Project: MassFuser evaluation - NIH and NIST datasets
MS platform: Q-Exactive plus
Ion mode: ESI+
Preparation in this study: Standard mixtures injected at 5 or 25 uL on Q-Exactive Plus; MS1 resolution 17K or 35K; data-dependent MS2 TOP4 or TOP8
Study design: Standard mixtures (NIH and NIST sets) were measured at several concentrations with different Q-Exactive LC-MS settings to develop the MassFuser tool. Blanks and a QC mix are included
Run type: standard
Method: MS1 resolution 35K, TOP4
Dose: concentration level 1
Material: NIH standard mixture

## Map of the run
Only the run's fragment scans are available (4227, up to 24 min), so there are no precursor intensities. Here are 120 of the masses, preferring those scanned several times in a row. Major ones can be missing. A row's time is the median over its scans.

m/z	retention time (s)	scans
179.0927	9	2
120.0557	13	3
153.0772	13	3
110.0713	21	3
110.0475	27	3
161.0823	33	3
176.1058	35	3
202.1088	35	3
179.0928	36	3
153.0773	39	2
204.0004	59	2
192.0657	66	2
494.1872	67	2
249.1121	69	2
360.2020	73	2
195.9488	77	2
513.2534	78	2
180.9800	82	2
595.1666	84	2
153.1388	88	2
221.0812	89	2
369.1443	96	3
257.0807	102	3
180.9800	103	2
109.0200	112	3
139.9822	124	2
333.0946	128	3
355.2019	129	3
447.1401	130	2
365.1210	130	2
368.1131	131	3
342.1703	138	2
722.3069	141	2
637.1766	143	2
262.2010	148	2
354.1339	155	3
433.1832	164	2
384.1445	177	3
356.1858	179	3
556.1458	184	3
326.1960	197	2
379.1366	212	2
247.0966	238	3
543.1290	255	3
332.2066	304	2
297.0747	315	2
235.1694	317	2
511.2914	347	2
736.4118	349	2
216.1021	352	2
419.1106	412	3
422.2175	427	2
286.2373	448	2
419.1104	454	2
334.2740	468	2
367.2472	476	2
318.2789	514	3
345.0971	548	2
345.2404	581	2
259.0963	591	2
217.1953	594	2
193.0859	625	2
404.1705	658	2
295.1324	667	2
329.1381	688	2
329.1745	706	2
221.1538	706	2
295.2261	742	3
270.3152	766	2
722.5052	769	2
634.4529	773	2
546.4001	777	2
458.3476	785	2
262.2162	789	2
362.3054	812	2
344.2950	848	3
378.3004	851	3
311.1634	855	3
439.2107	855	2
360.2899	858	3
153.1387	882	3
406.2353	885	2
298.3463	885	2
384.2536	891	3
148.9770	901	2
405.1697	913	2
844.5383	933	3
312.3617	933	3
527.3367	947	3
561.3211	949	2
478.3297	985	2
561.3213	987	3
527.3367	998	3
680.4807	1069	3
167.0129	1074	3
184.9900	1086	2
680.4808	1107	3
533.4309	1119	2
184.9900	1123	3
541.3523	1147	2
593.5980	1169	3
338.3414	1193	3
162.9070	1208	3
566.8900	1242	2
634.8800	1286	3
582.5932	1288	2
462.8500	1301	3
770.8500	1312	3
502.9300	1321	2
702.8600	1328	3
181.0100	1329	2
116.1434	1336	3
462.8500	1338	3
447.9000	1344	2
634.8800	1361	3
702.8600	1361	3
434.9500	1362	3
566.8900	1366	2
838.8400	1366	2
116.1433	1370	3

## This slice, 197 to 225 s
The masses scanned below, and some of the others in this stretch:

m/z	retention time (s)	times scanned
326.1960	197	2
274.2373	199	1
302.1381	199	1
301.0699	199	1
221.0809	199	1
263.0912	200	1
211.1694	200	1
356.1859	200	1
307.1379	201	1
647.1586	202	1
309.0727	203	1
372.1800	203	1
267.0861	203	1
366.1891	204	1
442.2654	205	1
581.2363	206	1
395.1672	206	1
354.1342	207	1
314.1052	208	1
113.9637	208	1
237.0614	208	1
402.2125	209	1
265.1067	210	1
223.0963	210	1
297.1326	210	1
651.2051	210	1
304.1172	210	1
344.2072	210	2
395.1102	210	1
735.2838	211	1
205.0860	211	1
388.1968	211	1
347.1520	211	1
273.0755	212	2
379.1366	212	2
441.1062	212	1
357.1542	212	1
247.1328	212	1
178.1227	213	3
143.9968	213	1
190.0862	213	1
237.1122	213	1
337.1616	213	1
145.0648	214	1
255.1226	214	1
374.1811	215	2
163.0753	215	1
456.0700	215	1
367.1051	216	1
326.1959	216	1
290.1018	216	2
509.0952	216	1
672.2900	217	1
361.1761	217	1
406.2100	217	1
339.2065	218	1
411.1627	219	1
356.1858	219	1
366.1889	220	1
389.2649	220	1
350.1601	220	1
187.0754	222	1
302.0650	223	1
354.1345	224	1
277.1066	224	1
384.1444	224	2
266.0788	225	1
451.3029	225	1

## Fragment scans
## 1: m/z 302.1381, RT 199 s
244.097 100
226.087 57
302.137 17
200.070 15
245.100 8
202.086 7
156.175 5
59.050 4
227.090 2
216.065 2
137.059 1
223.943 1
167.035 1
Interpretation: Ion formula C17H20NO4+; adduct and structure open.
Peak formulas, by exact mass:
59.050 = C3H7O+
200.070 = C12H10NO2+ (C5H10O2 lost)
202.086 = C12H12NO2+ (C5H8O2 lost)
226.087 = C14H12NO2+ (C3H8O2 lost)
244.097 = C14H14NO3+ (C3H6O lost)
302.137 = C17H20NO4+ (precursor)

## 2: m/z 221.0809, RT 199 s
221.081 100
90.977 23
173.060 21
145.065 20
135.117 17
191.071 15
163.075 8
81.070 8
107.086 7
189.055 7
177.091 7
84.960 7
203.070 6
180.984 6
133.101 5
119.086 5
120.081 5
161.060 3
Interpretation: Mass differences fit H2O to 203.070, CH2O to 191.071, CH4O to 189.055, CO2 to 177.091. Fragments with one fitting formula: 133.101 C10H13+, 119.086 C9H11+, 107.086 C8H11+, 81.070 C6H9+. Formula: undetermined. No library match.

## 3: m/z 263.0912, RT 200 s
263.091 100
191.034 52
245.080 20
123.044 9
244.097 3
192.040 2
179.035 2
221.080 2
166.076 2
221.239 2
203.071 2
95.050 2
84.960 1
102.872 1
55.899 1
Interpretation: Ion C14H15O5+, likely [M+H]+ of C14H14O5; structure open.
Peak formulas, by exact mass:
123.044 = C7H7O2+ (C7H8O3 lost)
191.034 = C10H7O4+ (C4H8O lost)
245.080 = C14H13O4+ (H2O lost)
263.091 = C14H15O5+ (precursor)
Chance of each structure for C14H14O5 [M+H]+:
0.26 Khellactone, CC1(C)Oc2ccc3ccc(=O)oc3c2C(O)C1O
0.11 Rutaretin, CC(C)(O)C1Cc2cc3ccc(=O)oc3c(O)c2O1
0.09 CC1(C)Oc2ccc3c(=O)ccoc3c2C(O)C1O
0.05 Smyrindiol, CC(C)(O)C1Oc2cc3oc(=O)ccc3cc2C1O
0.03 CC1(C)Oc2cc3oc(=O)ccc3cc2C(O)C1O
0.46 not listed

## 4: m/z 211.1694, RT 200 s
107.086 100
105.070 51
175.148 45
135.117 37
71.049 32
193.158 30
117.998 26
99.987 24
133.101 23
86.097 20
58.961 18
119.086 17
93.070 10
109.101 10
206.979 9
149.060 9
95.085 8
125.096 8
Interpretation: Level 4: C13H23O2+.
Peak formulas, by exact mass:
71.049 = C4H7O+ (C9H16O lost)
93.070 = C7H9+ (C6H14O2 lost)
95.085 = C7H11+ (C6H12O2 lost)
105.070 = C8H9+
107.086 = C8H11+ (C5H12O2 lost)
109.101 = C8H13+ (C5H10O2 lost)
125.096 = C8H13O+ (C5H10O lost)
133.101 = C10H13+
135.117 = C10H15+ (C3H8O2 lost)
175.148 = C13H19+ (2 H2O lost)
193.158 = C13H21O+ (H2O lost)

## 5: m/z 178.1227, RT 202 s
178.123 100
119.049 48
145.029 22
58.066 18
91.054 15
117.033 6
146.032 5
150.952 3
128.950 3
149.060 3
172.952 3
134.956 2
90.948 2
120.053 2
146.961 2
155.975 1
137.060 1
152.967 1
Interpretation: Ion C11H16NO+, likely [M]+ of C11H16NO; structure open.
Peak formulas, by exact mass:
58.066 = C3H8N+ (C8H8O lost)
91.054 = C7H7+ (C4H9NO lost)
119.049 = C8H7O+ (C3H9N lost)
178.123 = C11H16NO+ (precursor)
Chance of each structure for C11H16NO [M]+:
0.28 (3-formylphenyl)methyl-trimethylazanium, C[N+](C)(C)Cc1cccc(C=O)c1
0.17 trimethyl(phenacyl)azanium, C[N+](C)(C)CC(=O)c1ccccc1
0.10 (2-formylphenyl)methyl-trimethylazanium, C[N+](C)(C)Cc1ccccc1C=O
0.04 (4-formylphenyl)methyl-trimethylazanium, C[N+](C)(C)Cc1ccc(C=O)cc1
0.41 not listed

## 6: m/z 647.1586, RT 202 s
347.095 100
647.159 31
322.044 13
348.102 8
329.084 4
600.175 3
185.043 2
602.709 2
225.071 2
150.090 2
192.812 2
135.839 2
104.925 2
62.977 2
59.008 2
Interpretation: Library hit: COc1cc(O)c2c(=O)c(OC3OC(CO)C(O)C(O)C3OC3OC(CO)C(O)C(O)C3O)c(-c3ccc(O)cc3)oc2c1; C28H32O16; [M+Na]+. Isomers are not excluded. Class: Flavonoids.
Peak formulas, by exact mass:
185.043 = C6H10NaO5+
322.044 = C16H11NaO6+•
329.084 = C12H18NaO9+
347.095 = C12H20NaO10+
647.159 = C28H32NaO16+ (precursor)

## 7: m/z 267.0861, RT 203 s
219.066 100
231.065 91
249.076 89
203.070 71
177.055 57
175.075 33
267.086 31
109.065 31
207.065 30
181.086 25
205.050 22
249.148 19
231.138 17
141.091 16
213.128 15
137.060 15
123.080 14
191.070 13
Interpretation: Ion formula C13H15O6+; adduct and structure open.
Peak formulas, by exact mass:
109.065 = C7H9O+ (C6H6O5 lost)
123.080 = C8H11O+ (C5H4O5 lost)
137.060 = C8H9O2+ (C5H6O4 lost)
175.075 = C11H11O2+ (C2H4O4 lost)
177.055 = C10H9O3+ (C3H6O3 lost)
181.086 = C10H13O3+ (C3H2O3 lost)
191.070 = C11H11O3+ (C2H4O3 lost)
203.070 = C12H11O3+ (CH2O2 + H2O lost)
205.050 = C11H9O4+ (C2H6O2 lost)
207.065 = C11H11O4+ (C2H4O2 lost)
219.066 = C12H11O4+ (CH4O2 lost)
231.065 = C13H11O4+ (2 H2O lost)
249.076 = C13H13O5+ (H2O lost)
267.086 = C13H15O6+ (precursor)

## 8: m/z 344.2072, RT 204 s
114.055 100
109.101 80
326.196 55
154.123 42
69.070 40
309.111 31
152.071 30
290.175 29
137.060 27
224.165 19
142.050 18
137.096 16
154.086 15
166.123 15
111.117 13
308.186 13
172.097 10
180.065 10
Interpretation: 3-hydroxy-6-[[(E)-3-hydroxy-2,4-dimethylhept-4-enoyl]amino]-2,4-dimethyl-5-oxohexanoic acid, C17H29NO6, [M+H]+, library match (level 2). SMILES CCC=C(C)C(O)C(C)C(=O)NCC(=O)C(C)C(O)C(C)C(=O)O. (Organic acids and derivatives / Hydroxy acids and derivatives).
Peak formulas, by exact mass:
69.070 = C5H9+ (piece *C(C)=CCC)
109.101 = C8H13+
111.117 = C8H15+
114.055 = C5H8NO2+
137.060 = C8H9O2+
137.096 = C9H13O+
142.050 = C6H8NO3+
152.071 = C8H10NO2+ (C9H20O4 lost)
154.086 = C8H12NO2+ (C9H18O4 lost)
154.123 = C9H16NO+ (C8H14O5 lost)
166.123 = C10H16NO+ (C7H14O5 lost)
172.097 = C8H14NO3+ (C9H16O3 lost)
180.065 = C9H10NO3+
224.165 = C13H22NO2+ (C4H8O4 lost)
290.175 = C17H24NO3+ (3 H2O lost)
308.186 = C17H26NO4+ (2 H2O lost)
326.196 = C17H28NO5+ (H2O lost)

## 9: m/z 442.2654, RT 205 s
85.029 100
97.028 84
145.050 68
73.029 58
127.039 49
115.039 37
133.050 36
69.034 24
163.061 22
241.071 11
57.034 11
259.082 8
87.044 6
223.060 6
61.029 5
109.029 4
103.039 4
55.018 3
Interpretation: Neutral formula C19H36O10 ([M+NH4]+); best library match 2-octoxy-6-[[(2S,3R,4S,5R)-3,4,5-trihydroxyoxan-2-yl]oxymethyl]oxane-3,4,5-triol, SMILES OC1C(COC2OCC(O)C(O)C2O)OC(OCCCCCCCC)C(O)C1O. A positional isomer or stereoisomer could give the same spectrum. Class: Lipids and lipid-like molecules / Fatty Acyls.
Peak formulas, by exact mass:
55.018 = C3H3O+
57.034 = C3H5O+
61.029 = C2H5O2+
69.034 = C4H5O+
73.029 = C3H5O2+
85.029 = C4H5O2+
87.044 = C4H7O2+
97.028 = C5H5O2+
103.039 = C4H7O3+
109.029 = C6H5O2+
115.039 = C5H7O3+
127.039 = C6H7O3+
133.050 = C5H9O4+
145.050 = C6H9O4+
163.061 = C6H11O5+
223.060 = C11H11O5+
241.071 = C11H13O6+

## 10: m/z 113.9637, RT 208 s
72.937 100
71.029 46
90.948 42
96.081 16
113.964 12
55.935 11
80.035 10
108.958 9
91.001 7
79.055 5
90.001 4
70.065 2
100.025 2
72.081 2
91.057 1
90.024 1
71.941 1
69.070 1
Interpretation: Probably not a sample metabolite as such: iron adduct ion, FeC2H4NO+.

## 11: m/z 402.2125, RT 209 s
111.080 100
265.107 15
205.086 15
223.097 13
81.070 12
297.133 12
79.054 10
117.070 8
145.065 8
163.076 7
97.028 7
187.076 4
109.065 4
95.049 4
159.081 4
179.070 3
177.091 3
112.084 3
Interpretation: Ion C19H32NO8+, likely [M+NH4]+ of C19H28O8; structure open. Likely class: Carboxylic acids and derivatives.
Peak formulas, by exact mass:
79.054 = C6H7+
81.070 = C6H9+
95.049 = C6H7O+
97.028 = C5H5O2+
109.065 = C7H9O+
111.080 = C7H11O+
117.070 = C9H9+
145.065 = C10H9O+
163.076 = C10H11O2+
187.076 = C12H11O2+
205.086 = C12H13O3+
223.097 = C12H15O4+ (C7H17NO4 lost)
297.133 = C15H21O6+ (C4H11NO2 lost)
Chance of each structure for C19H28O8 [M+NH4]+:
0.11 CCCC(=O)OC(C=CC(OC)C(O)C1CC=CC(=O)O1)C(C)OC(C)=O (in silico)
0.89 not listed

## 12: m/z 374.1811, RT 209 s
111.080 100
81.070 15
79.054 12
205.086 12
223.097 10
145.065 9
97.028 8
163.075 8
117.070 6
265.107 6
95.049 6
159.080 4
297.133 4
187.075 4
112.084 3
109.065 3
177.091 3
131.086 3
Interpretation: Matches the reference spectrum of [(E)-3-acetyloxy-7-hydroxy-6-methoxy-7-(6-oxo-2,3-dihydropyran-2-yl)hept-4-en-2-yl] acetate. Formula C17H24O8, ion [M+NH4]+, structure COC(C=CC(OC(C)=O)C(C)OC(C)=O)C(O)C1CC=CC(=O)O1.
Peak formulas, by exact mass:
79.054 = C6H7+
81.070 = C6H9+
95.049 = C6H7O+
97.028 = C5H5O2+ (piece *C1CC=CC(=O)O1)
109.065 = C7H9O+
111.080 = C7H11O+
117.070 = C9H9+
131.086 = C10H11+
145.065 = C10H9O+
159.080 = C11H11O+
163.075 = C10H11O2+
177.091 = C11H13O2+ (C6H15NO6 lost)
187.075 = C12H11O2+
205.086 = C12H13O3+
223.097 = C12H15O4+ (C5H13NO4 lost)
265.107 = C14H17O5+
297.133 = C15H21O6+ (C2H7NO2 lost)

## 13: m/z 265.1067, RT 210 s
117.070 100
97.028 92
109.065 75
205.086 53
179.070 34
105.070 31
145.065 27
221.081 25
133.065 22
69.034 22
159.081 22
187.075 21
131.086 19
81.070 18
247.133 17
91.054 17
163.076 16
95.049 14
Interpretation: Ion formula probably C14H17O5+.
Peak formulas, by exact mass:
69.034 = C4H5O+ (C10H12O4 lost)
81.070 = C6H9+ (C8H8O5 lost)
91.054 = C7H7+ (C7H10O5 lost)
95.049 = C6H7O+ (C8H10O4 lost)
97.028 = C5H5O2+ (C9H12O3 lost)
105.070 = C8H9+ (C6H8O5 lost)
109.065 = C7H9O+ (C7H8O4 lost)
117.070 = C9H9+ (C5H8O5 lost)
131.086 = C10H11+ (C4H6O5 lost)
133.065 = C9H9O+ (C5H8O4 lost)
145.065 = C10H9O+ (C4H8O4 lost)
159.081 = C11H11O+ (C3H6O4 lost)
163.076 = C10H11O2+ (C4H6O3 lost)
179.070 = C10H11O3+ (C4H6O2 lost)
187.075 = C12H11O2+ (C2H6O3 lost)
205.086 = C12H13O3+ (C2H4O2 lost)
221.081 = C12H13O4+ (C2H4O lost)

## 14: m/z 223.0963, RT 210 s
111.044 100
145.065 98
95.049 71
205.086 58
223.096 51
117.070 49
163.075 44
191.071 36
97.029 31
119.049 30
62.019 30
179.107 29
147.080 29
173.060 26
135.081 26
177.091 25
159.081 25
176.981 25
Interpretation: Ion formula C12H15O4+; adduct and structure open.
Peak formulas, by exact mass:
95.049 = C6H7O+ (C6H8O3 lost)
97.029 = C5H5O2+ (C7H10O2 lost)
111.044 = C6H7O2+ (C6H8O2 lost)
117.070 = C9H9+ (C3H6O4 lost)
119.049 = C8H7O+ (C4H8O3 lost)
135.081 = C9H11O+ (C3H4O3 lost)
145.065 = C10H9O+ (C2H6O3 lost)
147.080 = C10H11O+ (C2H4O3 lost)
159.081 = C11H11O+ (CH2O2 + H2O lost)
163.075 = C10H11O2+ (C2H4O2 lost)
173.060 = C11H9O2+
177.091 = C11H13O2+ (CH2O2 lost)
179.107 = C11H15O2+ (CO2 lost)
191.071 = C11H11O3+ (CH4O lost)
205.086 = C12H13O3+ (H2O lost)
223.096 = C12H15O4+ (precursor)

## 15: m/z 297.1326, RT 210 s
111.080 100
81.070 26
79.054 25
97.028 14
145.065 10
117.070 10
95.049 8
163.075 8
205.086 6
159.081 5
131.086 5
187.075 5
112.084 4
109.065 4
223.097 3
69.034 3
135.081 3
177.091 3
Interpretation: Ion formula probably C15H21O6+.
Peak formulas, by exact mass:
79.054 = C6H7+
81.070 = C6H9+
95.049 = C6H7O+
97.028 = C5H5O2+
111.080 = C7H11O+ (C8H10O5 lost)
117.070 = C9H9+ (C6H12O6 lost)
131.086 = C10H11+ (C5H10O6 lost)
145.065 = C10H9O+ (C5H12O5 lost)
159.081 = C11H11O+ (C4H10O5 lost)
163.075 = C10H11O2+ (C5H10O4 lost)
187.075 = C12H11O2+
205.086 = C12H13O3+ (C3H8O3 lost)

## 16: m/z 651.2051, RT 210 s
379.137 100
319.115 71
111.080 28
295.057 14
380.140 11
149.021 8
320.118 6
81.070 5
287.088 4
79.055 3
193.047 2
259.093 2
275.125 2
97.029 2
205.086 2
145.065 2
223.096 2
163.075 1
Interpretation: Fragments with one fitting formula: 111.080 C7H11O+. Formula candidates: C32H36NaO13+, score 0.28. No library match.

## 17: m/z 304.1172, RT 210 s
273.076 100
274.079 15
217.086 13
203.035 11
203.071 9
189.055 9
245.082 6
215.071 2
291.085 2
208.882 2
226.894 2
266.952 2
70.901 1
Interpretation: Ion formula probably C16H18NO5+.
Peak formulas, by exact mass:
189.055 = C11H9O3+ (C5H9NO2 lost)
203.035 = C11H7O4+ (C5H11NO lost)
203.071 = C12H11O3+ (C4H7NO2 lost)
217.086 = C13H13O3+ (C3H5NO2 lost)
245.082 = C14H13O4+ (C2H5NO lost)
273.076 = C15H13O5+ (CH5N lost)

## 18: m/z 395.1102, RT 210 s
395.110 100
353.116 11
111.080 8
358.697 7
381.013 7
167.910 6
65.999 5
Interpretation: Appears at about the same time as scan 12, and together they fit one molecule, C17H24O8, as [M+NH4]+ there and [M+K]+ here. So this ion is probably C17H24KO8+.

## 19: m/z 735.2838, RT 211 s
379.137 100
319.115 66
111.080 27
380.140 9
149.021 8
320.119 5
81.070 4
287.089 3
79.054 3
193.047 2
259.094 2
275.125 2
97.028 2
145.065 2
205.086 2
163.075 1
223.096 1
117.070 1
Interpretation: Appears at about the same time as scan 12, and the two masses fit one molecule, C17H24O8, as [M+NH4]+ there and [2M+Na]+ here. That would make the ion C34H48NaO16+.
Peak formulas, by exact mass:
81.070 = C6H9+
111.080 = C7H11O+
149.021 = C6H6NaO3+
319.115 = C15H20NaO6+
379.137 = C17H24NaO8+

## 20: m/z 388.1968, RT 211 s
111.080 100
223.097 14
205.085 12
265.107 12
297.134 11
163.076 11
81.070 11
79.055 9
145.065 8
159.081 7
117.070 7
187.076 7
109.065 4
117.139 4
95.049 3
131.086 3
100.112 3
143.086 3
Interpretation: Ion C18H30NO8+, likely [M+NH4]+ of C18H26O8; structure open. Likely class: Carboxylic acids and derivatives.
Peak formulas, by exact mass:
79.055 = C6H7+
81.070 = C6H9+
111.080 = C7H11O+
117.070 = C9H9+
145.065 = C10H9O+
159.081 = C11H11O+
163.076 = C10H11O2+
187.076 = C12H11O2+
205.085 = C12H13O3+
223.097 = C12H15O4+ (C6H15NO4 lost)
297.134 = C15H21O6+ (C3H9NO2 lost)
Chance of each structure for C18H26O8 [M+NH4]+:
0.17 CCC(=O)OC(C=CC(OC)C(O)C1CC=CC(=O)O1)C(C)OC(C)=O (in silico)
0.03 CCC(=O)OC(C)C(C=CC(OC)C(O)C1CC=CC(=O)O1)OC(C)=O (in silico)
0.80 not listed

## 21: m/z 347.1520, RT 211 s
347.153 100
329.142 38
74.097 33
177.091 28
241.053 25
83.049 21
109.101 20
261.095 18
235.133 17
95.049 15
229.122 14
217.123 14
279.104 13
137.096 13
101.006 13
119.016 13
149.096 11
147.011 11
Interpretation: Mass differences fit H2O to 329.142. Fragments with one fitting formula: 149.096 C10H13O+, 137.096 C9H13O+, 109.101 C8H13+, 95.049 C6H7O+, 83.049 C5H7O+, 74.097 C4H12N+. Formula: undetermined. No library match.

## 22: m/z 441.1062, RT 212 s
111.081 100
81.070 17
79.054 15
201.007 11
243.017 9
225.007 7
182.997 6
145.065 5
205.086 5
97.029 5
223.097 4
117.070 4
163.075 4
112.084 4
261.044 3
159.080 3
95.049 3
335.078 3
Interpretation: Formula only (level 4): ion C16H25O12S+; adduct uncertain.
Peak formulas, by exact mass:
79.054 = C6H7+
81.070 = C6H9+
97.029 = C5H5O2+
111.081 = C7H11O+
145.065 = C10H9O+
182.997 = C4H7O6S+
201.007 = C4H9O7S+
205.086 = C12H13O3+
225.007 = C6H9O7S+
243.017 = C6H11O8S+ (C10H14O4 lost)

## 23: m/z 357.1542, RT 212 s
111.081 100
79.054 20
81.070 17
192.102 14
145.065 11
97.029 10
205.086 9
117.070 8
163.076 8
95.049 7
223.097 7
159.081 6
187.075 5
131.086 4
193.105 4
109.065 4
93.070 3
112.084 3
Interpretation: Comes out with scan 12, and the two masses fit one molecule, C17H24O8, as [M+NH4]+ there and [M+H]+ here. Tentative: [(E)-3-acetyloxy-7-hydroxy-6-methoxy-7-(6-oxo-2,3-dihydropyran-2-yl)hept-4-en-2-yl] acetate (C17H24O8, [M+H]+), COC(C=CC(OC(C)=O)C(C)OC(C)=O)C(O)C1CC=CC(=O)O1, or a close isomer.
Peak formulas, by exact mass:
79.054 = C6H7+
81.070 = C6H9+
95.049 = C6H7O+
97.029 = C5H5O2+
111.081 = C7H11O+
117.070 = C9H9+
131.086 = C10H11+
145.065 = C10H9O+
159.081 = C11H11O+ (C6H14O7 lost)
163.076 = C10H11O2+ (C7H14O6 lost)
187.075 = C12H11O2+
205.086 = C12H13O3+ (C5H12O5 lost)
223.097 = C12H15O4+ (C5H10O4 lost)

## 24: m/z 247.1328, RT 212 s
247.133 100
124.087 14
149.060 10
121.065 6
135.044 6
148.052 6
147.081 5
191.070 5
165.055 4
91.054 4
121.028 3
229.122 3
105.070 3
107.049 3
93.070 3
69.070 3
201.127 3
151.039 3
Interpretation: Ion formula C15H19O3+; adduct and structure open.
Peak formulas, by exact mass:
69.070 = C5H9+ (C10H10O3 lost)
91.054 = C7H7+ (C8H12O3 lost)
93.070 = C7H9+ (C8H10O3 lost)
105.070 = C8H9+ (C7H10O3 lost)
107.049 = C7H7O+ (C8H12O2 lost)
121.028 = C7H5O2+ (C8H14O lost)
121.065 = C8H9O+ (C7H10O2 lost)
135.044 = C8H7O2+ (C7H12O lost)
147.081 = C10H11O+ (C5H8O2 lost)
148.052 = C9H8O2+•
149.060 = C9H9O2+ (C6H10O lost)
151.039 = C8H7O3+ (C7H12 lost)
165.055 = C9H9O3+ (C6H10 lost)
191.070 = C11H11O3+ (C4H8 lost)
201.127 = C14H17O+ (CH2O2 lost)
229.122 = C15H17O2+ (H2O lost)
247.133 = C15H19O3+ (precursor)

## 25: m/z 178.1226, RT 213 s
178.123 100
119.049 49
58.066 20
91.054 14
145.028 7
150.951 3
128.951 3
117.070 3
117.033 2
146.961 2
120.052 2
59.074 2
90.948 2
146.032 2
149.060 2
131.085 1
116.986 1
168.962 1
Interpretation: Ion formula C11H16NO+; adduct and structure open.
Peak formulas, by exact mass:
58.066 = C3H8N+ (C8H8O lost)
91.054 = C7H7+ (C4H9NO lost)
117.070 = C9H9+ (C2H7NO lost)
119.049 = C8H7O+ (C3H9N lost)
178.123 = C11H16NO+ (precursor)
Chance of each structure for C11H16NO [M]+:
0.34 (3-formylphenyl)methyl-trimethylazanium, C[N+](C)(C)Cc1cccc(C=O)c1
0.27 (2-formylphenyl)methyl-trimethylazanium, C[N+](C)(C)Cc1ccccc1C=O
0.16 trimethyl(phenacyl)azanium, C[N+](C)(C)CC(=O)c1ccccc1
0.04 (4-formylphenyl)methyl-trimethylazanium, C[N+](C)(C)Cc1ccc(C=O)cc1
0.19 not listed

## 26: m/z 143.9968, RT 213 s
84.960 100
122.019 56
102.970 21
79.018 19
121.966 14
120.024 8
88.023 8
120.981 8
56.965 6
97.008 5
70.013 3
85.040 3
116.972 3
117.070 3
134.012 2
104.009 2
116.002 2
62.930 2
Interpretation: Likely inorganic or metal-containing ion. A better scan would help confirm this.

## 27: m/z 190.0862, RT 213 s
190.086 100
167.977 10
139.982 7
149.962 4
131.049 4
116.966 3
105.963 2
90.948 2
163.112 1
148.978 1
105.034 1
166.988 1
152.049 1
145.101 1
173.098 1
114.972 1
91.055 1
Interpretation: Fragments with one fitting formula: 91.055 C7H7+. Formula: undetermined. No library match.

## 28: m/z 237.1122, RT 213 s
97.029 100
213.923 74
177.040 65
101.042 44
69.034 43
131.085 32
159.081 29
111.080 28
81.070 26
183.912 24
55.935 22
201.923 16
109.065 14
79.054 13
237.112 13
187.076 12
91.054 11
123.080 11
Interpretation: Ion formula C13H17O4+; adduct and structure open.
Peak formulas, by exact mass:
69.034 = C4H5O+ (C9H12O3 lost)
79.054 = C6H7+ (C7H10O4 lost)
81.070 = C6H9+ (C7H8O4 lost)
91.054 = C7H7+ (C6H10O4 lost)
97.029 = C5H5O2+ (C8H12O2 lost)
109.065 = C7H9O+ (C6H8O3 lost)
111.080 = C7H11O+ (C6H6O3 lost)
123.080 = C8H11O+ (C5H6O3 lost)
131.085 = C10H11+ (C3H6O4 lost)
159.081 = C11H11O+ (C2H6O3 lost)
187.076 = C12H11O2+
237.112 = C13H17O4+ (precursor)

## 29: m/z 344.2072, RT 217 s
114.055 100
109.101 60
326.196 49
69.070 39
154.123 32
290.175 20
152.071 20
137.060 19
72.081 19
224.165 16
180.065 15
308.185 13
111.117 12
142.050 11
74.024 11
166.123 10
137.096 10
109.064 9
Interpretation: Neutral formula C17H29NO6 ([M+H]+); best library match 3-hydroxy-6-[[(E)-3-hydroxy-2,4-dimethylhept-4-enoyl]amino]-2,4-dimethyl-5-oxohexanoic acid, SMILES CCC=C(C)C(O)C(C)C(=O)NCC(=O)C(C)C(O)C(C)C(=O)O.
Peak formulas, by exact mass:
69.070 = C5H9+ (piece *C(C)=CCC)
74.024 = C2H4NO2+
109.064 = C7H9O+
109.101 = C8H13+
111.117 = C8H15+
114.055 = C5H8NO2+
137.060 = C8H9O2+
137.096 = C9H13O+
142.050 = C6H8NO3+
152.071 = C8H10NO2+ (C9H20O4 lost)
154.123 = C9H16NO+ (C8H14O5 lost)
166.123 = C10H16NO+ (C7H14O5 lost)
180.065 = C9H10NO3+
224.165 = C13H22NO2+ (C4H8O4 lost)
290.175 = C17H24NO3+ (3 H2O lost)
308.185 = C17H26NO4+ (2 H2O lost)
326.196 = C17H28NO5+ (H2O lost)

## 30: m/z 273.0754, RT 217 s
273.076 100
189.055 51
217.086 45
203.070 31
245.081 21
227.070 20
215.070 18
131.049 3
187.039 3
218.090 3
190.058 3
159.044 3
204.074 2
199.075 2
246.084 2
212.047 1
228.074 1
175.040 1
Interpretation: Neutral formula C15H12O5 ([M+H]+); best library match 7-methoxy-8-(3-methyl-5-oxo-2H-furan-4-yl)chromen-2-one, SMILES COc1ccc2ccc(=O)oc2c1C1=C(C)COC1=O.
Peak formulas, by exact mass:
131.049 = C9H7O+ (C6H6O4 lost)
159.044 = C10H7O2+ (C5H6O3 lost)
175.040 = C10H7O3+ (piece *c1c(OC)ccc2ccc(=O)oc12)
187.039 = C11H7O3+ (C4H6O2 lost)
189.055 = C11H9O3+ (C4H4O2 lost)
199.075 = C13H11O2+ (C2H2O3 lost)
203.070 = C12H11O3+ (C3H2O2 lost)
215.070 = C13H11O3+ (C2H2O2 lost)
217.086 = C13H13O3+ (C2O2 lost)
227.070 = C14H11O3+ (CH2O2 lost)
245.081 = C14H13O4+ (CO lost)
273.076 = C15H13O5+ (precursor)

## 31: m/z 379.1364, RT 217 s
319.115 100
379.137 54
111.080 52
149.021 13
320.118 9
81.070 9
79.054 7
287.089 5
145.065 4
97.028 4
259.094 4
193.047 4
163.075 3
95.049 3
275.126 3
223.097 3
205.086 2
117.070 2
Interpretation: Comes out with scan 12, and together they fit one molecule, C17H24O8, as [M+NH4]+ there and [M+Na]+ here. From this scan alone: Likely COC(C=CC(OC(C)=O)C(C)OC(C)=O)C(O)C1CC=CC(=O)O1 (C17H24O8, [M+Na]+). Likely class: Carboxylic acids and derivatives.
Peak formulas, by exact mass:
79.054 = C6H7+
81.070 = C6H9+
97.028 = C5H5O2+ (piece *C1CC=CC(=O)O1)
111.080 = C7H11O+
145.065 = C10H9O+
149.021 = C6H6NaO3+
287.089 = C14H16NaO5+ (C3H8O3 lost)
319.115 = C15H20NaO6+ (C2H4O2 lost)
379.137 = C17H24NaO8+ (precursor)
Chance of each structure for C17H24O8 [M+Na]+:
0.84 COC(C=CC(OC(C)=O)C(C)OC(C)=O)C(O)C1CC=CC(=O)O1
0.16 not listed

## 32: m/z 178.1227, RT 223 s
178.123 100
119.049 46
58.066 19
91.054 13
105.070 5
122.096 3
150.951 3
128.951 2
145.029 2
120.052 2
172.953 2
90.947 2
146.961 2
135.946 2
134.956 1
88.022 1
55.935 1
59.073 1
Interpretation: Ion formula C11H16NO+; adduct and structure open.
Peak formulas, by exact mass:
58.066 = C3H8N+ (C8H8O lost)
91.054 = C7H7+ (C4H9NO lost)
105.070 = C8H9+ (C3H7NO lost)
119.049 = C8H7O+ (C3H9N lost)
122.096 = C8H12N+ (C3H4O lost)
178.123 = C11H16NO+ (precursor)
Chance of each structure for C11H16NO [M]+:
0.34 (3-formylphenyl)methyl-trimethylazanium, C[N+](C)(C)Cc1cccc(C=O)c1
0.27 (2-formylphenyl)methyl-trimethylazanium, C[N+](C)(C)Cc1ccccc1C=O
0.16 trimethyl(phenacyl)azanium, C[N+](C)(C)CC(=O)c1ccccc1
0.04 (4-formylphenyl)methyl-trimethylazanium, C[N+](C)(C)Cc1ccc(C=O)cc1
0.19 not listed

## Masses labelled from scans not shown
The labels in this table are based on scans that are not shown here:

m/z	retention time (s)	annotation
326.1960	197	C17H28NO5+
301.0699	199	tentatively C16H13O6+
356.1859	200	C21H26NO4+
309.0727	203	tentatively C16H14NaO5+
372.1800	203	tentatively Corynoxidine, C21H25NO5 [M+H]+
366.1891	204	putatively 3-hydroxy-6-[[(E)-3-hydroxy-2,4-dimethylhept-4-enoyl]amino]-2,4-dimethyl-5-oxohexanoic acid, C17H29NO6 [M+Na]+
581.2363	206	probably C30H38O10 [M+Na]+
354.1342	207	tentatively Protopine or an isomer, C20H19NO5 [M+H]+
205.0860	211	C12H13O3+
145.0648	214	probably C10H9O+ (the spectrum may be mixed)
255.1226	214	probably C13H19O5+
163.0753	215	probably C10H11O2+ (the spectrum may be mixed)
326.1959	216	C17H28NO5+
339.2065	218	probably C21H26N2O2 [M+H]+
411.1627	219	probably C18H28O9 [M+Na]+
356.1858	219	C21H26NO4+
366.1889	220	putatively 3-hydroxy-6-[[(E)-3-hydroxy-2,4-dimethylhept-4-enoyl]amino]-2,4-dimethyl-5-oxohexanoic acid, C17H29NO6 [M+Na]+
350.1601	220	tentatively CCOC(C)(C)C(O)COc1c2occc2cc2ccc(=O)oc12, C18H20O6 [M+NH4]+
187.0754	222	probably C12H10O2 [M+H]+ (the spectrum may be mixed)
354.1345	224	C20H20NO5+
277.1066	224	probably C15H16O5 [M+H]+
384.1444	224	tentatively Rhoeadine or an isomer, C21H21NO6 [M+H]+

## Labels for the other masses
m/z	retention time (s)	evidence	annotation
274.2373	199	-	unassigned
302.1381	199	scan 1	C17H20NO4+
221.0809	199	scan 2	unassigned
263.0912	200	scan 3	probably C14H14O5 [M+H]+
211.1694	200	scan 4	C13H23O2+
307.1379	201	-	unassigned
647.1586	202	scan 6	putatively COc1cc(O)c2c(=O)c(OC3OC(CO)C(O)C(O)C3OC3OC(CO)C(O)C(O)C3O)c(-c3ccc(O)cc3)oc2c1 or an isomer, C28H32O16 [M+Na]+
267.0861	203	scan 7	C13H15O6+
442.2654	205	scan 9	putatively 2-octoxy-6-[[(2S,3R,4S,5R)-3,4,5-trihydroxyoxan-2-yl]oxymethyl]oxane-3,4,5-triol or an isomer, C19H36O10 [M+NH4]+
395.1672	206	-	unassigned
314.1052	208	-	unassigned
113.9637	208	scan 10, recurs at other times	probably an iron adduct ion (perhaps background, or a peak's tail)
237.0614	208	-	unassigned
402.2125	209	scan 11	probably C19H28O8 [M+NH4]+
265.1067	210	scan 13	tentatively C14H17O5+
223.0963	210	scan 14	C12H15O4+
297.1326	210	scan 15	tentatively C15H21O6+
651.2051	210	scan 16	unassigned
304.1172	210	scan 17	tentatively C16H18NO5+
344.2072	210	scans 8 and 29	putatively 3-hydroxy-6-[[(E)-3-hydroxy-2,4-dimethylhept-4-enoyl]amino]-2,4-dimethyl-5-oxohexanoic acid, C17H29NO6 [M+H]+
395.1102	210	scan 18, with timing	probably [M+K]+ of the molecule that gives 374.1811 (C17H24O8)
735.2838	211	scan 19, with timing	probably [2M+Na]+ of the molecule that gives 374.1811 (C17H24O8)
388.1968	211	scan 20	probably C18H26O8 [M+NH4]+
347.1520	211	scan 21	unassigned
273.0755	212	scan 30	putatively 7-methoxy-8-(3-methyl-5-oxo-2H-furan-4-yl)chromen-2-one, C15H12O5 [M+H]+
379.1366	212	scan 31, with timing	likely COC(C=CC(OC(C)=O)C(C)OC(C)=O)C(O)C1CC=CC(=O)O1, C17H24O8 [M+Na]+, though it may just be [M+Na]+ of the molecule that gives 374.1811 (C17H24O8)
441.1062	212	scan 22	C16H25O12S+
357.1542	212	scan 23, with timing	probably [M+H]+ of the molecule that gives 374.1811 (C17H24O8)
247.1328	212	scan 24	C15H19O3+
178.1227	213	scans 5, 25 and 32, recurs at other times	probably C11H16NO [M]+ (perhaps background, or a peak's tail)
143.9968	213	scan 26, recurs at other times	probably an inorganic or metal-containing ion (perhaps background, or a peak's tail)
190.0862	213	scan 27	unassigned
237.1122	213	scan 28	C13H17O4+
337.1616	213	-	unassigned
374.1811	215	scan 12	putatively [(E)-3-acetyloxy-7-hydroxy-6-methoxy-7-(6-oxo-2,3-dihydropyran-2-yl)hept-4-en-2-yl] acetate, C17H24O8 [M+NH4]+
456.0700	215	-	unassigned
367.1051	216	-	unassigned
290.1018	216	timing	probably [M+NH4]+ of the molecule that gives 273.0755 (C15H12O5)
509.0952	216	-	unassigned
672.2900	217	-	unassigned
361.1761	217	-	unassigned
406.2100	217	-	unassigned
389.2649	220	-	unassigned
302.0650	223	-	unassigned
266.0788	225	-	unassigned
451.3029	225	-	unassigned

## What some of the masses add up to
- At 212 s, 2 masses probably come from one molecule, putatively 7-methoxy-8-(3-methyl-5-oxo-2H-furan-4-yl)chromen-2-one (C15H12O5): 273.0755 [M+H]+ and 290.1018 [M+NH4]+.
- At 215 s, 4 masses probably come from one molecule, putatively [(E)-3-acetyloxy-7-hydroxy-6-methoxy-7-(6-oxo-2,3-dihydropyran-2-yl)hept-4-en-2-yl] acetate (C17H24O8): 374.1811 [M+NH4]+, 357.1542 [M+H]+, 395.1102 [M+K]+ and 735.2838 [2M+Na]+.